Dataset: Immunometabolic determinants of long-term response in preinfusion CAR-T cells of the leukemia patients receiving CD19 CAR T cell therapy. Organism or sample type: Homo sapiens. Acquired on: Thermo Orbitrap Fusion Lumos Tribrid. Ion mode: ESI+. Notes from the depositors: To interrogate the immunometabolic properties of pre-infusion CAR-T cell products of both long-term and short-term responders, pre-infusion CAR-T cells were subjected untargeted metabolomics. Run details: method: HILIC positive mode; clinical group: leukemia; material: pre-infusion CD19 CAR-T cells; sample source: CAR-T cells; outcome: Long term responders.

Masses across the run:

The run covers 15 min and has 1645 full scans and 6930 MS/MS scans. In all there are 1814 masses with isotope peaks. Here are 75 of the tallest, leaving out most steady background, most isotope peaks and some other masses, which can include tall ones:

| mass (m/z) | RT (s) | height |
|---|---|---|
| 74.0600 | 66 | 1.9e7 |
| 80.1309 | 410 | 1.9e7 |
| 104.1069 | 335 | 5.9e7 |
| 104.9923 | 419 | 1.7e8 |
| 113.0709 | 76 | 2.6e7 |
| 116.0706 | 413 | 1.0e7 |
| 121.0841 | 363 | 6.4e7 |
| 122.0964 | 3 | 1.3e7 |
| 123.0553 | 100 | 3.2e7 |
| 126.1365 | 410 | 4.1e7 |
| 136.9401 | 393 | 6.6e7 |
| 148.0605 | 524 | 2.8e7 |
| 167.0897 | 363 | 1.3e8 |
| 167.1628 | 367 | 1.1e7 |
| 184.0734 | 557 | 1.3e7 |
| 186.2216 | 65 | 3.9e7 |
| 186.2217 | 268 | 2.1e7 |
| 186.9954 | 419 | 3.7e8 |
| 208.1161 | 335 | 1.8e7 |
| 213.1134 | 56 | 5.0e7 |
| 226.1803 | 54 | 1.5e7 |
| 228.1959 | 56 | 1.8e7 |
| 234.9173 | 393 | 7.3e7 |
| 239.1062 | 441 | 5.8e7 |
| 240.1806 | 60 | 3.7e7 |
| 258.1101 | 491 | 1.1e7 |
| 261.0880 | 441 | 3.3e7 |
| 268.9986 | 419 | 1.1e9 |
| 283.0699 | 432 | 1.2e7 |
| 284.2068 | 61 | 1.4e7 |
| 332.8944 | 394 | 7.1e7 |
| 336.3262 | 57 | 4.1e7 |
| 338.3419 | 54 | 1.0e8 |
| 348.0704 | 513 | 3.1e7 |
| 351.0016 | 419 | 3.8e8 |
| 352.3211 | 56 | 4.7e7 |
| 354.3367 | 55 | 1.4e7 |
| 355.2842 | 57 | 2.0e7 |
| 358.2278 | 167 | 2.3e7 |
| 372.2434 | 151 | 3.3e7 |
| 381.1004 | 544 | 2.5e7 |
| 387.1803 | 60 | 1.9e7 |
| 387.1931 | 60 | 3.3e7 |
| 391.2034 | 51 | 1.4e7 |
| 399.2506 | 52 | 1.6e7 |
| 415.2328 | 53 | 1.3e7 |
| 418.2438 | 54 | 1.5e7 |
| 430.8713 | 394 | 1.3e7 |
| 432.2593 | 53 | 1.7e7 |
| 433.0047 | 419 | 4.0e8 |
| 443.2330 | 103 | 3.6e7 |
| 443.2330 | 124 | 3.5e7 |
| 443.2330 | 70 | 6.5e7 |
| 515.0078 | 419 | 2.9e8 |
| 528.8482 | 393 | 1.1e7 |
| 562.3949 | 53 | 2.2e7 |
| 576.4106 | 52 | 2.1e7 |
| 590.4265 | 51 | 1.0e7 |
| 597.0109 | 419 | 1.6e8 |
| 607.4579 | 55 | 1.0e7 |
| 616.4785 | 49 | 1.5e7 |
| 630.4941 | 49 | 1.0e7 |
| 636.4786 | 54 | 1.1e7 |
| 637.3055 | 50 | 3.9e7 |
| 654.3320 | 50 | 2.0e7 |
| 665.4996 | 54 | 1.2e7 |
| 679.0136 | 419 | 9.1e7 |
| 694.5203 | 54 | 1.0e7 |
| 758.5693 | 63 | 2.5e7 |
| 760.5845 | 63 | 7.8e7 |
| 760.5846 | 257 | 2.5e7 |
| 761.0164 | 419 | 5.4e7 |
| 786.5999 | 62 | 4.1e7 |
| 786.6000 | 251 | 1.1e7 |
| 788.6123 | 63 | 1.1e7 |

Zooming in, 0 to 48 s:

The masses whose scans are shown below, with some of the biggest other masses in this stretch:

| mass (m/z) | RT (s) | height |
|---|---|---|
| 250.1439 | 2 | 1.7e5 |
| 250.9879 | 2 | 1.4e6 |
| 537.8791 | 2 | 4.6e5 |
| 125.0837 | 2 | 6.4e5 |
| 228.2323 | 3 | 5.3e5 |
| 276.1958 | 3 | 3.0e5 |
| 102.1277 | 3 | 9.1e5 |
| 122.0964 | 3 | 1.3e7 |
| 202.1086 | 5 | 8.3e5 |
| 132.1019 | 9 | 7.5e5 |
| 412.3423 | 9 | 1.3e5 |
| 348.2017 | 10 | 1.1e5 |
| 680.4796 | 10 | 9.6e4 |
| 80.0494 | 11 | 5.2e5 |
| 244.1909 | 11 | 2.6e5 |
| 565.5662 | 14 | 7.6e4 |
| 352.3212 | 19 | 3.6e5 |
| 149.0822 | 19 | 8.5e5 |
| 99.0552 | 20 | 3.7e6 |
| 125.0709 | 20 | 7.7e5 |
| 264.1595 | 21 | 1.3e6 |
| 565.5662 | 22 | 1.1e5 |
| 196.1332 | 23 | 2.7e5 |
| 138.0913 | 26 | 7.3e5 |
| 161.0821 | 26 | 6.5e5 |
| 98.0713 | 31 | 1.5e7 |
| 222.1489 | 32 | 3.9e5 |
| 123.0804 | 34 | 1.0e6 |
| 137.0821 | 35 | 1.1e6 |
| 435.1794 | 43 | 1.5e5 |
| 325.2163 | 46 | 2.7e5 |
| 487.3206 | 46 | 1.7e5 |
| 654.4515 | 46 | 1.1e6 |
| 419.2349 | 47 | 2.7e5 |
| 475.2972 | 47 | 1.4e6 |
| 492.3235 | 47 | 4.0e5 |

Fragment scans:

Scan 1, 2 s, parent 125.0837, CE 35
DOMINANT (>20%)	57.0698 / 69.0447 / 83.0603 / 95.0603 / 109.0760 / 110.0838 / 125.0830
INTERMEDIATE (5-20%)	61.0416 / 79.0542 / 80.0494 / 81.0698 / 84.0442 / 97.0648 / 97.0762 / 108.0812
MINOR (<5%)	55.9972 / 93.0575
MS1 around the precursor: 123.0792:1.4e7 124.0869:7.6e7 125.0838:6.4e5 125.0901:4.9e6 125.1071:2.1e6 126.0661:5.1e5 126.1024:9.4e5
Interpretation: By mass alone: 108.0812 C7H10N+, 97.0762 C5H9N2+, 97.0648 C6H9O+, 95.0603 C5H7N2+, 84.0442 C4H6NO+, 83.0603 C4H7N2+, 81.0698 C6H9+, 80.0494 C5H6N+, 79.0542 C6H7+, 69.0447 C3H5N2+, 57.0698 C4H9+. The spectrum may be mixed.

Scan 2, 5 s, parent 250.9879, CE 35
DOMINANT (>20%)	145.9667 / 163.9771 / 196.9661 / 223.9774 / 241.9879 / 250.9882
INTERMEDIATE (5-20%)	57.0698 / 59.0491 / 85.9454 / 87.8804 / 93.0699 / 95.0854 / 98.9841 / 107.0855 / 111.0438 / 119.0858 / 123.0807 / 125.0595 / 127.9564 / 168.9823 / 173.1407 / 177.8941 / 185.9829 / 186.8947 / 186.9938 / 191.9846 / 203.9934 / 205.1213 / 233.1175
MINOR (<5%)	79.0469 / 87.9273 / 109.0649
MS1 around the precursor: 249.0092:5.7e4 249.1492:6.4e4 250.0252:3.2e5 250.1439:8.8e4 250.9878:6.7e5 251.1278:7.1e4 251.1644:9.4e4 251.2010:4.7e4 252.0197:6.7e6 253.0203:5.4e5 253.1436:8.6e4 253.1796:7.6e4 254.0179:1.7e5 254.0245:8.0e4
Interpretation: Reads as inorganic or metal-containing ion. Estimated probability 0.80.

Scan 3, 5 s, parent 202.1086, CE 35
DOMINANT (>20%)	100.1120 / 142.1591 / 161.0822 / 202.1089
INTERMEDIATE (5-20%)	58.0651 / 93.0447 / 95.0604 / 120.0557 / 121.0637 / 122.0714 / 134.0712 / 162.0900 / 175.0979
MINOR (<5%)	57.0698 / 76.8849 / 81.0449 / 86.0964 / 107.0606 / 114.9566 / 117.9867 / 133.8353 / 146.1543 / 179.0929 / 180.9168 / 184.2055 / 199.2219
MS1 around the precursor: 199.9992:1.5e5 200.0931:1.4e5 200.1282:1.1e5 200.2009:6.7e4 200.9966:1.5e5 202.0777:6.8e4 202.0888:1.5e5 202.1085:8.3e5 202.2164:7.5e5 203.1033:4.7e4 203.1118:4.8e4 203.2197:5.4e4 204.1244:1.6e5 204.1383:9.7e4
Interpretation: The ion is C10H12N5+. A better scan would help confirm this. The spectrum may be mixed.

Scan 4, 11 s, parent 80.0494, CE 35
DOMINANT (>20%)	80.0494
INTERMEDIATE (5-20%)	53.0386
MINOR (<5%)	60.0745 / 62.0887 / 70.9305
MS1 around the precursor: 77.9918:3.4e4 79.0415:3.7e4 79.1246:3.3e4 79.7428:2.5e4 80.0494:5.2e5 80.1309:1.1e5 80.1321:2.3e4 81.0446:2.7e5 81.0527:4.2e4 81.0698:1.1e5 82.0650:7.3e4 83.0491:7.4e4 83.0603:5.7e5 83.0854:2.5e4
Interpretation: The ion is C5H6N+. Estimated probability 1.00.
Assigned peaks: 53.0386 = C4H5+ (HCN lost); 80.0494 = C5H6N+ (precursor)

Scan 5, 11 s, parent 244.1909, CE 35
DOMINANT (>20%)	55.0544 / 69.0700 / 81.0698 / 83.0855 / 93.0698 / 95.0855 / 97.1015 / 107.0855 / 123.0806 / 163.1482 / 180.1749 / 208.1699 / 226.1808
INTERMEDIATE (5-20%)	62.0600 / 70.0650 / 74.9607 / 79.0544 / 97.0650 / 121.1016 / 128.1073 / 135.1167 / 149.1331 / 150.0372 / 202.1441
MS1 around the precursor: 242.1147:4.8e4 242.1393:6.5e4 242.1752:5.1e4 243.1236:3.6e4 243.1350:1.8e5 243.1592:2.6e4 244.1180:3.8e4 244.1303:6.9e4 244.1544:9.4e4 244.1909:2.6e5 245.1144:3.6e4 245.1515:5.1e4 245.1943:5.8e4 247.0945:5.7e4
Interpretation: Ion C13H26NO3+, likely [M+H]+ of C13H25NO3; structure open. Estimated probability 0.93. Likely class: Fatty Acyls.
Ranked candidates for C13H25NO3 [M+H]+: 13-amino-13-oxotridecanoic acid, NC(=O)CCCCCCCCCCCC(=O)O (in silico), p=0.21; not listed, p=0.79
Assigned peaks: 55.0544 = C4H7+; 62.0600 = C2H8NO+; 69.0700 = C5H9+; 70.0650 = C4H8N+; 79.0544 = C6H7+; 81.0698 = C6H9+; 83.0855 = C6H11+; 93.0698 = C7H9+; 95.0855 = C7H11+; 97.0650 = C6H9O+; 97.1015 = C7H13+; 107.0855 = C8H11+; 121.1016 = C9H13+; 123.0806 = C8H11O+; 128.1073 = C7H14NO+; 135.1167 = C10H15+; 149.1331 = C11H17+; 163.1482 = C12H19+; 180.1749 = C12H22N+ (CH2O2 + H2O lost); 202.1441 = C10H20NO3+ (C3H6 lost); 208.1699 = C13H22NO+ (2 H2O lost); 226.1808 = C13H24NO2+ (H2O lost)

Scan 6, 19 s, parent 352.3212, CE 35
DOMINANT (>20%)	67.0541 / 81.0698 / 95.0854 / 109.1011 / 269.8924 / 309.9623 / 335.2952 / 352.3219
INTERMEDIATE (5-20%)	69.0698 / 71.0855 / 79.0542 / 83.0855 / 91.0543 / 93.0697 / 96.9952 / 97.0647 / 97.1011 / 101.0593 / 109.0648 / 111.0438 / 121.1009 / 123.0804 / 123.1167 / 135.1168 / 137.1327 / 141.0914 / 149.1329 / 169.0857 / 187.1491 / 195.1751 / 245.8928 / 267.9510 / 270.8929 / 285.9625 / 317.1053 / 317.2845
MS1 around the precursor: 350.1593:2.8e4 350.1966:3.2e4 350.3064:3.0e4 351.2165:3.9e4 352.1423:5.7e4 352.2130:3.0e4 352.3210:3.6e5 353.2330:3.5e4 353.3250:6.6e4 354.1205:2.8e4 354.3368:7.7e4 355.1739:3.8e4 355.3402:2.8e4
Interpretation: The ion is C22H42NO2+. Estimated probability 1.00.
Assigned peaks: 67.0541 = C5H7+; 69.0698 = C5H9+; 71.0855 = C5H11+; 79.0542 = C6H7+; 81.0698 = C6H9+; 83.0855 = C6H11+; 91.0543 = C7H7+; 93.0697 = C7H9+; 95.0854 = C7H11+; 97.0647 = C6H9O+; 97.1011 = C7H13+; 101.0593 = C5H9O2+; 109.0648 = C7H9O+; 109.1011 = C8H13+; 111.0438 = C6H7O2+; 121.1009 = C9H13+; 123.0804 = C8H11O+; 123.1167 = C9H15+; 135.1168 = C10H15+; 137.1327 = C10H17+; 141.0914 = C8H13O2+; 149.1329 = C11H17+; 187.1491 = C14H19+; 195.1751 = C13H23O+; 317.2845 = C22H37O+ (H2O + NH3 lost); 335.2952 = C22H39O2+ (NH3 lost); 352.3219 = C22H42NO2+ (precursor)

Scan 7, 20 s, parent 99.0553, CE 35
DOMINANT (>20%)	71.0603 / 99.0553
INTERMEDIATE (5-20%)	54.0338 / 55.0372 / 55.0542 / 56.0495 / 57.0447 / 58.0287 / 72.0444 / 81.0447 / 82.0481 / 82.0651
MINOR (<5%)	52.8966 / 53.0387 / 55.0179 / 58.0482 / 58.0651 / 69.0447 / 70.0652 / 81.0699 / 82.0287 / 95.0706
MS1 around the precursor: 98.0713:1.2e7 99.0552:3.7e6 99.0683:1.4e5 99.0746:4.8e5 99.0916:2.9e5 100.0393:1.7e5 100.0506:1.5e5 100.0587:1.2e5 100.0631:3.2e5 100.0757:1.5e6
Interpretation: Ion C4H7N2O+, likely [M+H]+ of C4H6N2O; structure open. Estimated probability 0.96.
Assigned peaks: 54.0338 = C3H4N+ (CH3NO lost); 55.0179 = C3H3O+ (CH4N2 lost); 56.0495 = C3H6N+ (HNCO lost); 57.0447 = C2H5N2+ (C2H2O lost); 58.0287 = C2H4NO+ (C2H3N lost); 69.0447 = C3H5N2+ (CH2O lost); 71.0603 = C3H7N2+ (CO lost); 72.0444 = C3H6NO+ (HCN lost); 81.0447 = C4H5N2+ (H2O lost); 82.0287 = C4H4NO+ (NH3 lost); 99.0553 = C4H7N2O+ (precursor)

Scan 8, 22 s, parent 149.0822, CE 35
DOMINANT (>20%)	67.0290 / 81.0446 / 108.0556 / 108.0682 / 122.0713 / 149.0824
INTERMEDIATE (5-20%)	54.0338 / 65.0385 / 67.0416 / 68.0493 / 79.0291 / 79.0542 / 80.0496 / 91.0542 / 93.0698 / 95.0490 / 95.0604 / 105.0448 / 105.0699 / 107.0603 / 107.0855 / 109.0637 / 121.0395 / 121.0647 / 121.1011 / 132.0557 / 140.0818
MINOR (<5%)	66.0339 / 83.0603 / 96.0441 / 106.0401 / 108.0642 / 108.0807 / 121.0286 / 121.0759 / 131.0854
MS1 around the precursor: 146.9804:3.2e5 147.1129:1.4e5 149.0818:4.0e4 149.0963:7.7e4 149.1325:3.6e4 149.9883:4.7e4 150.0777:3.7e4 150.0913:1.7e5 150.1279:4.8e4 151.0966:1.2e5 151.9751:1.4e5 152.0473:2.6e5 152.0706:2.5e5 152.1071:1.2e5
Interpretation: The ion is C7H9N4+. Estimated probability 1.00.
Assigned peaks: 54.0338 = C3H4N+ (C4H5N3 lost); 65.0385 = C5H5+ (C2H4N4 lost); 66.0339 = C4H4N+ (C3H5N3 lost); 67.0290 = C3H3N2+ (C4H6N2 lost); 68.0493 = C4H6N+ (C3H3N3 lost); 79.0291 = C4H3N2+ (C3H6N2 lost); 80.0496 = C5H6N+ (C2H3N3 lost); 81.0446 = C4H5N2+ (C3H4N2 lost); 83.0603 = C4H7N2+ (C3H2N2 lost); 95.0604 = C5H7N2+ (C2H2N2 lost); 105.0448 = C6H5N2+ (CH4N2 lost); 106.0401 = C5H4N3+ (C2H5N lost); 107.0603 = C6H7N2+ (CH2N2 lost); 108.0556 = C5H6N3+ (C2H3N lost); 108.0682 = C6H8N2+•; 122.0713 = C6H8N3+ (HCN lost); 132.0557 = C7H6N3+ (NH3 lost); 149.0824 = C7H9N4+ (precursor)

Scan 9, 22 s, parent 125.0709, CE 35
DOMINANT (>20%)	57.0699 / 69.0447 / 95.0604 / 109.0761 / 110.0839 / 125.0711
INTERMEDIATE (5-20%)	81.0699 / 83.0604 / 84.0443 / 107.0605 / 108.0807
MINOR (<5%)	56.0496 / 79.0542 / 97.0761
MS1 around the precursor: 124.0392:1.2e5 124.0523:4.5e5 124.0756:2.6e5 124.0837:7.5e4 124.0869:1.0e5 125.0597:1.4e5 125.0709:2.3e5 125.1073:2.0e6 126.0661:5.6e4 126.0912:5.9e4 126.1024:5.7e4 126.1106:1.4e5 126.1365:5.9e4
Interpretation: Ion C6H9N2O+, likely [M+H]+ of C6H8N2O; structure open. The spectrum may be mixed.

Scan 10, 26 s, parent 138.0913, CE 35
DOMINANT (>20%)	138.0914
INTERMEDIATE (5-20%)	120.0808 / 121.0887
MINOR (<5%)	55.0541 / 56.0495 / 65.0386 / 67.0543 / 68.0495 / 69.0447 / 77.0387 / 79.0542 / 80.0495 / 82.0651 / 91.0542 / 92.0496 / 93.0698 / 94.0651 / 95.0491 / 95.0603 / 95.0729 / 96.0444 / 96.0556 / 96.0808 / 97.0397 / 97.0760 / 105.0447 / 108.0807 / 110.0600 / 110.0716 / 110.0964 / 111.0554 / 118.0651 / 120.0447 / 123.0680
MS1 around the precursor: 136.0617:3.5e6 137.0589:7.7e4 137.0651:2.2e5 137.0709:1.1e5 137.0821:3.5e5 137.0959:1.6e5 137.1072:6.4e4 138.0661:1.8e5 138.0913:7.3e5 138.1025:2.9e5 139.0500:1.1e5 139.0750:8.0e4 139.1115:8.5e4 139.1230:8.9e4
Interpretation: The ion is C8H12NO+. Estimated probability 1.00.
Assigned peaks: 55.0541 = C4H7+ (C4H5NO lost); 56.0495 = C3H6N+ (C5H6O lost); 65.0386 = C5H5+ (C3H7NO lost); 67.0543 = C5H7+ (C3H5NO lost); 68.0495 = C4H6N+ (C4H6O lost); 77.0387 = C6H5+ (C2H7NO lost); 79.0542 = C6H7+ (C2H5NO lost); 80.0495 = C5H6N+ (C3H6O lost); 82.0651 = C5H8N+ (C3H4O lost); 91.0542 = C7H7+ (CH5NO lost); 92.0496 = C6H6N+ (C2H6O lost); 93.0698 = C7H9+ (CH3NO lost); 94.0651 = C6H8N+ (C2H4O lost); 95.0491 = C6H7O+ (C2H5N lost); 96.0444 = C5H6NO+ (C3H6 lost); 96.0808 = C6H10N+ (C2H2O lost); 108.0807 = C7H10N+ (CH2O lost); 110.0600 = C6H8NO+ (C2H4 lost); 110.0964 = C7H12N+ (CO lost); 120.0808 = C8H10N+ (H2O lost); 121.0887 = C8H11N+•; 123.0680 = C7H9NO+•; 138.0914 = C8H12NO+ (precursor)

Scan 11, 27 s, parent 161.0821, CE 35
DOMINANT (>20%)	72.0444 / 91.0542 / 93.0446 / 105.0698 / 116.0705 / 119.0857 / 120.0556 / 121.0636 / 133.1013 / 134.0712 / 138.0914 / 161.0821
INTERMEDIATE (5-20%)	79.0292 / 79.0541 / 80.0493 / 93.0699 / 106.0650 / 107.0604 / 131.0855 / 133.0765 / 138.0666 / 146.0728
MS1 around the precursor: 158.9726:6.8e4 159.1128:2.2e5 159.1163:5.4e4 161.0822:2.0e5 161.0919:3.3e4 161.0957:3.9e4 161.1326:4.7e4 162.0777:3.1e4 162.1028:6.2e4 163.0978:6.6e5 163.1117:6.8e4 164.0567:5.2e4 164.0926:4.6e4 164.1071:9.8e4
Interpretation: The ion is C8H9N4+. A better scan would help confirm this. Estimated probability 0.98.
Assigned peaks: 79.0292 = C4H3N2+ (C4H6N2 lost); 79.0541 = C6H7+ (C2H2N4 lost); 80.0493 = C5H6N+ (C3H3N3 lost); 93.0446 = C5H5N2+ (C3H4N2 lost); 106.0650 = C7H8N+ (CHN3 lost); 107.0604 = C6H7N2+ (C2H2N2 lost); 120.0556 = C6H6N3+ (C2H3N lost); 121.0636 = C6H7N3+•; 134.0712 = C7H8N3+ (HCN lost); 161.0821 = C8H9N4+ (precursor)

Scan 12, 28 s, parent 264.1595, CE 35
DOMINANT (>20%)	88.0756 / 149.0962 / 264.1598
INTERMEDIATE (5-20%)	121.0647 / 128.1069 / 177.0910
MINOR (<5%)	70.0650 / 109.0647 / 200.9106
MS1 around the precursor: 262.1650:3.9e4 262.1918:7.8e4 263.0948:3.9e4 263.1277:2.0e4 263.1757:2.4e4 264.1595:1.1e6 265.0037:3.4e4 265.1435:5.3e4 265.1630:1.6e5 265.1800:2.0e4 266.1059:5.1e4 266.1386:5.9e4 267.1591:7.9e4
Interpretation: The ion is C15H22NO3+. Estimated probability 1.00. Likely class: Organooxygen compounds.
Assigned peaks: 88.0756 = C4H10NO+; 109.0647 = C7H9O+; 121.0647 = C8H9O+; 128.1069 = C7H14NO+; 149.0962 = C10H13O+; 177.0910 = C11H13O2+ (C4H9NO lost); 264.1598 = C15H22NO3+ (precursor)

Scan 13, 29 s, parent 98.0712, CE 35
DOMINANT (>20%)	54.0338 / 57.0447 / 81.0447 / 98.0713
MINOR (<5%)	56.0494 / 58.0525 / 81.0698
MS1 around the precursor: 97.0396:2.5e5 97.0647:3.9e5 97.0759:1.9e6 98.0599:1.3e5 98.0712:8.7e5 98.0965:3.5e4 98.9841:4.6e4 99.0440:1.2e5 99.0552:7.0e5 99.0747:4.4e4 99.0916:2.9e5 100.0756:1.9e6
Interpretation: The ion is C4H8N3+. Estimated probability 1.00.
Assigned peaks: 54.0338 = C3H4N+ (CH4N2 lost); 57.0447 = C2H5N2+ (C2H3N lost); 81.0447 = C4H5N2+ (NH3 lost); 98.0713 = C4H8N3+ (precursor)

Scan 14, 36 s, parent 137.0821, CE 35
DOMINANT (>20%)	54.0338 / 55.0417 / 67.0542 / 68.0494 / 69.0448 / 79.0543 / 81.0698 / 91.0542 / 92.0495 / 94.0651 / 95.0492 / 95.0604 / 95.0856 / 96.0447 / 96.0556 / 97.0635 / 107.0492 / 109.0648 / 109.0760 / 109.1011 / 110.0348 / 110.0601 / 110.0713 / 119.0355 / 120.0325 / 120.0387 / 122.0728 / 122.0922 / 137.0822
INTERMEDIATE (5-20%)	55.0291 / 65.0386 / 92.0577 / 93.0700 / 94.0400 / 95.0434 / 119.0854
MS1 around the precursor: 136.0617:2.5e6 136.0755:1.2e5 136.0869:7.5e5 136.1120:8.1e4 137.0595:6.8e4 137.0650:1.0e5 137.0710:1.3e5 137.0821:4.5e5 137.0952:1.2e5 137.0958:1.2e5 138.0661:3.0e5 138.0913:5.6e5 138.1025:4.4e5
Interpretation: The ion is C6H9N4+. The spectrum may be mixed.

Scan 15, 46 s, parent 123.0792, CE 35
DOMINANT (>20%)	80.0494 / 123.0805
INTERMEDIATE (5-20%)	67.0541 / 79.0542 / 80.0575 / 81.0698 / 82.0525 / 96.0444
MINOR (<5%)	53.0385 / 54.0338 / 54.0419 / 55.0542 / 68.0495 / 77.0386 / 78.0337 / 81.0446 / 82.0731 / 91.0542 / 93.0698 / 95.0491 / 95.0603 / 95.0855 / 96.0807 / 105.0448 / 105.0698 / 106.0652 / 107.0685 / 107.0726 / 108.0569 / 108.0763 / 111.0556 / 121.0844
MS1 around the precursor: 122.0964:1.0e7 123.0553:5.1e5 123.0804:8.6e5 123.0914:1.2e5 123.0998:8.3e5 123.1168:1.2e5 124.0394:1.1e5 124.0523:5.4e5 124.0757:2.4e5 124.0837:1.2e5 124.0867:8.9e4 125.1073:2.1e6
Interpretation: Tentative composition C8H11O+. The spectrum may be mixed.

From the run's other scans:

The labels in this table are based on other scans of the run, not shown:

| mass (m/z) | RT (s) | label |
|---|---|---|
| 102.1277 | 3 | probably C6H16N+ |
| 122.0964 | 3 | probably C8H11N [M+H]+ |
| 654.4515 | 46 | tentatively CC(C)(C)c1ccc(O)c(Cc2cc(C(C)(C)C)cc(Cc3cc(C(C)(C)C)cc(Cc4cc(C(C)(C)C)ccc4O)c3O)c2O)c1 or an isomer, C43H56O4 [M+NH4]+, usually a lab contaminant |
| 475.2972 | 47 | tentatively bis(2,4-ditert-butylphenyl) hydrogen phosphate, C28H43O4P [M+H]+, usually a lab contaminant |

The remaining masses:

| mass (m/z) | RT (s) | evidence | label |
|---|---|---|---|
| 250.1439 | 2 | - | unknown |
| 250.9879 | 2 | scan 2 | probably an inorganic or metal-containing ion |
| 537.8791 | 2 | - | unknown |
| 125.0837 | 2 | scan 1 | unknown |
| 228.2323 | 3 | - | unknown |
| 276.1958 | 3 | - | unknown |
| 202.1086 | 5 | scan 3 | probably C10H12N5+ (the spectrum may be mixed) |
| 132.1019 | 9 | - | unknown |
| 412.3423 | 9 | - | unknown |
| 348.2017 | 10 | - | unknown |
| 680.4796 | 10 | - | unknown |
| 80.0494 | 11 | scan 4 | C5H6N+ |
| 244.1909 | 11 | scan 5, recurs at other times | probably C13H25NO3 [M+H]+ (perhaps background, or a peak's tail) |
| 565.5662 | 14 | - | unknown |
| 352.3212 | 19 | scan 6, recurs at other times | C22H42NO2+ (perhaps background, or a peak's tail) |
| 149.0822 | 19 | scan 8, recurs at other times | C7H9N4+ (perhaps background, or a peak's tail) |
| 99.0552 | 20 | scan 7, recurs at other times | probably C4H6N2O [M+H]+ (perhaps background, or a peak's tail) |
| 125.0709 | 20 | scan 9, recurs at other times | probably C6H8N2O [M+H]+ (the spectrum may be mixed) (perhaps background, or a peak's tail) |
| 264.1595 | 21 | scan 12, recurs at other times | C15H22NO3+ (perhaps background, or a peak's tail) |
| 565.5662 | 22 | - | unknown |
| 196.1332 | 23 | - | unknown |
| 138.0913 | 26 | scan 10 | C8H12NO+ |
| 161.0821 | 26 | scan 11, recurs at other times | probably C8H9N4+ (perhaps background, or a peak's tail) |
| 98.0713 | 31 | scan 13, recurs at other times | C4H8N3+ (perhaps background, or a peak's tail) |
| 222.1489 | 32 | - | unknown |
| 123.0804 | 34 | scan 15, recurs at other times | tentatively C8H11O+ (the spectrum may be mixed) (perhaps background, or a peak's tail) |
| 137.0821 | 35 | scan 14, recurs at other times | probably C6H9N4+ (the spectrum may be mixed) (perhaps background, or a peak's tail) |
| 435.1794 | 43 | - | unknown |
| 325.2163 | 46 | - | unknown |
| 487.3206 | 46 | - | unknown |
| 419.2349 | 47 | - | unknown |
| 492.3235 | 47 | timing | probably [M+NH4]+ of the molecule that gives 475.2972 (C28H43O4P), usually a lab contaminant |

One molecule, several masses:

- At 47 s, 2 masses probably come from one molecule, tentatively bis(2,4-ditert-butylphenyl) hydrogen phosphate (C28H43O4P), usually a lab contaminant: 475.2972 [M+H]+ and 492.3235 [M+NH4]+.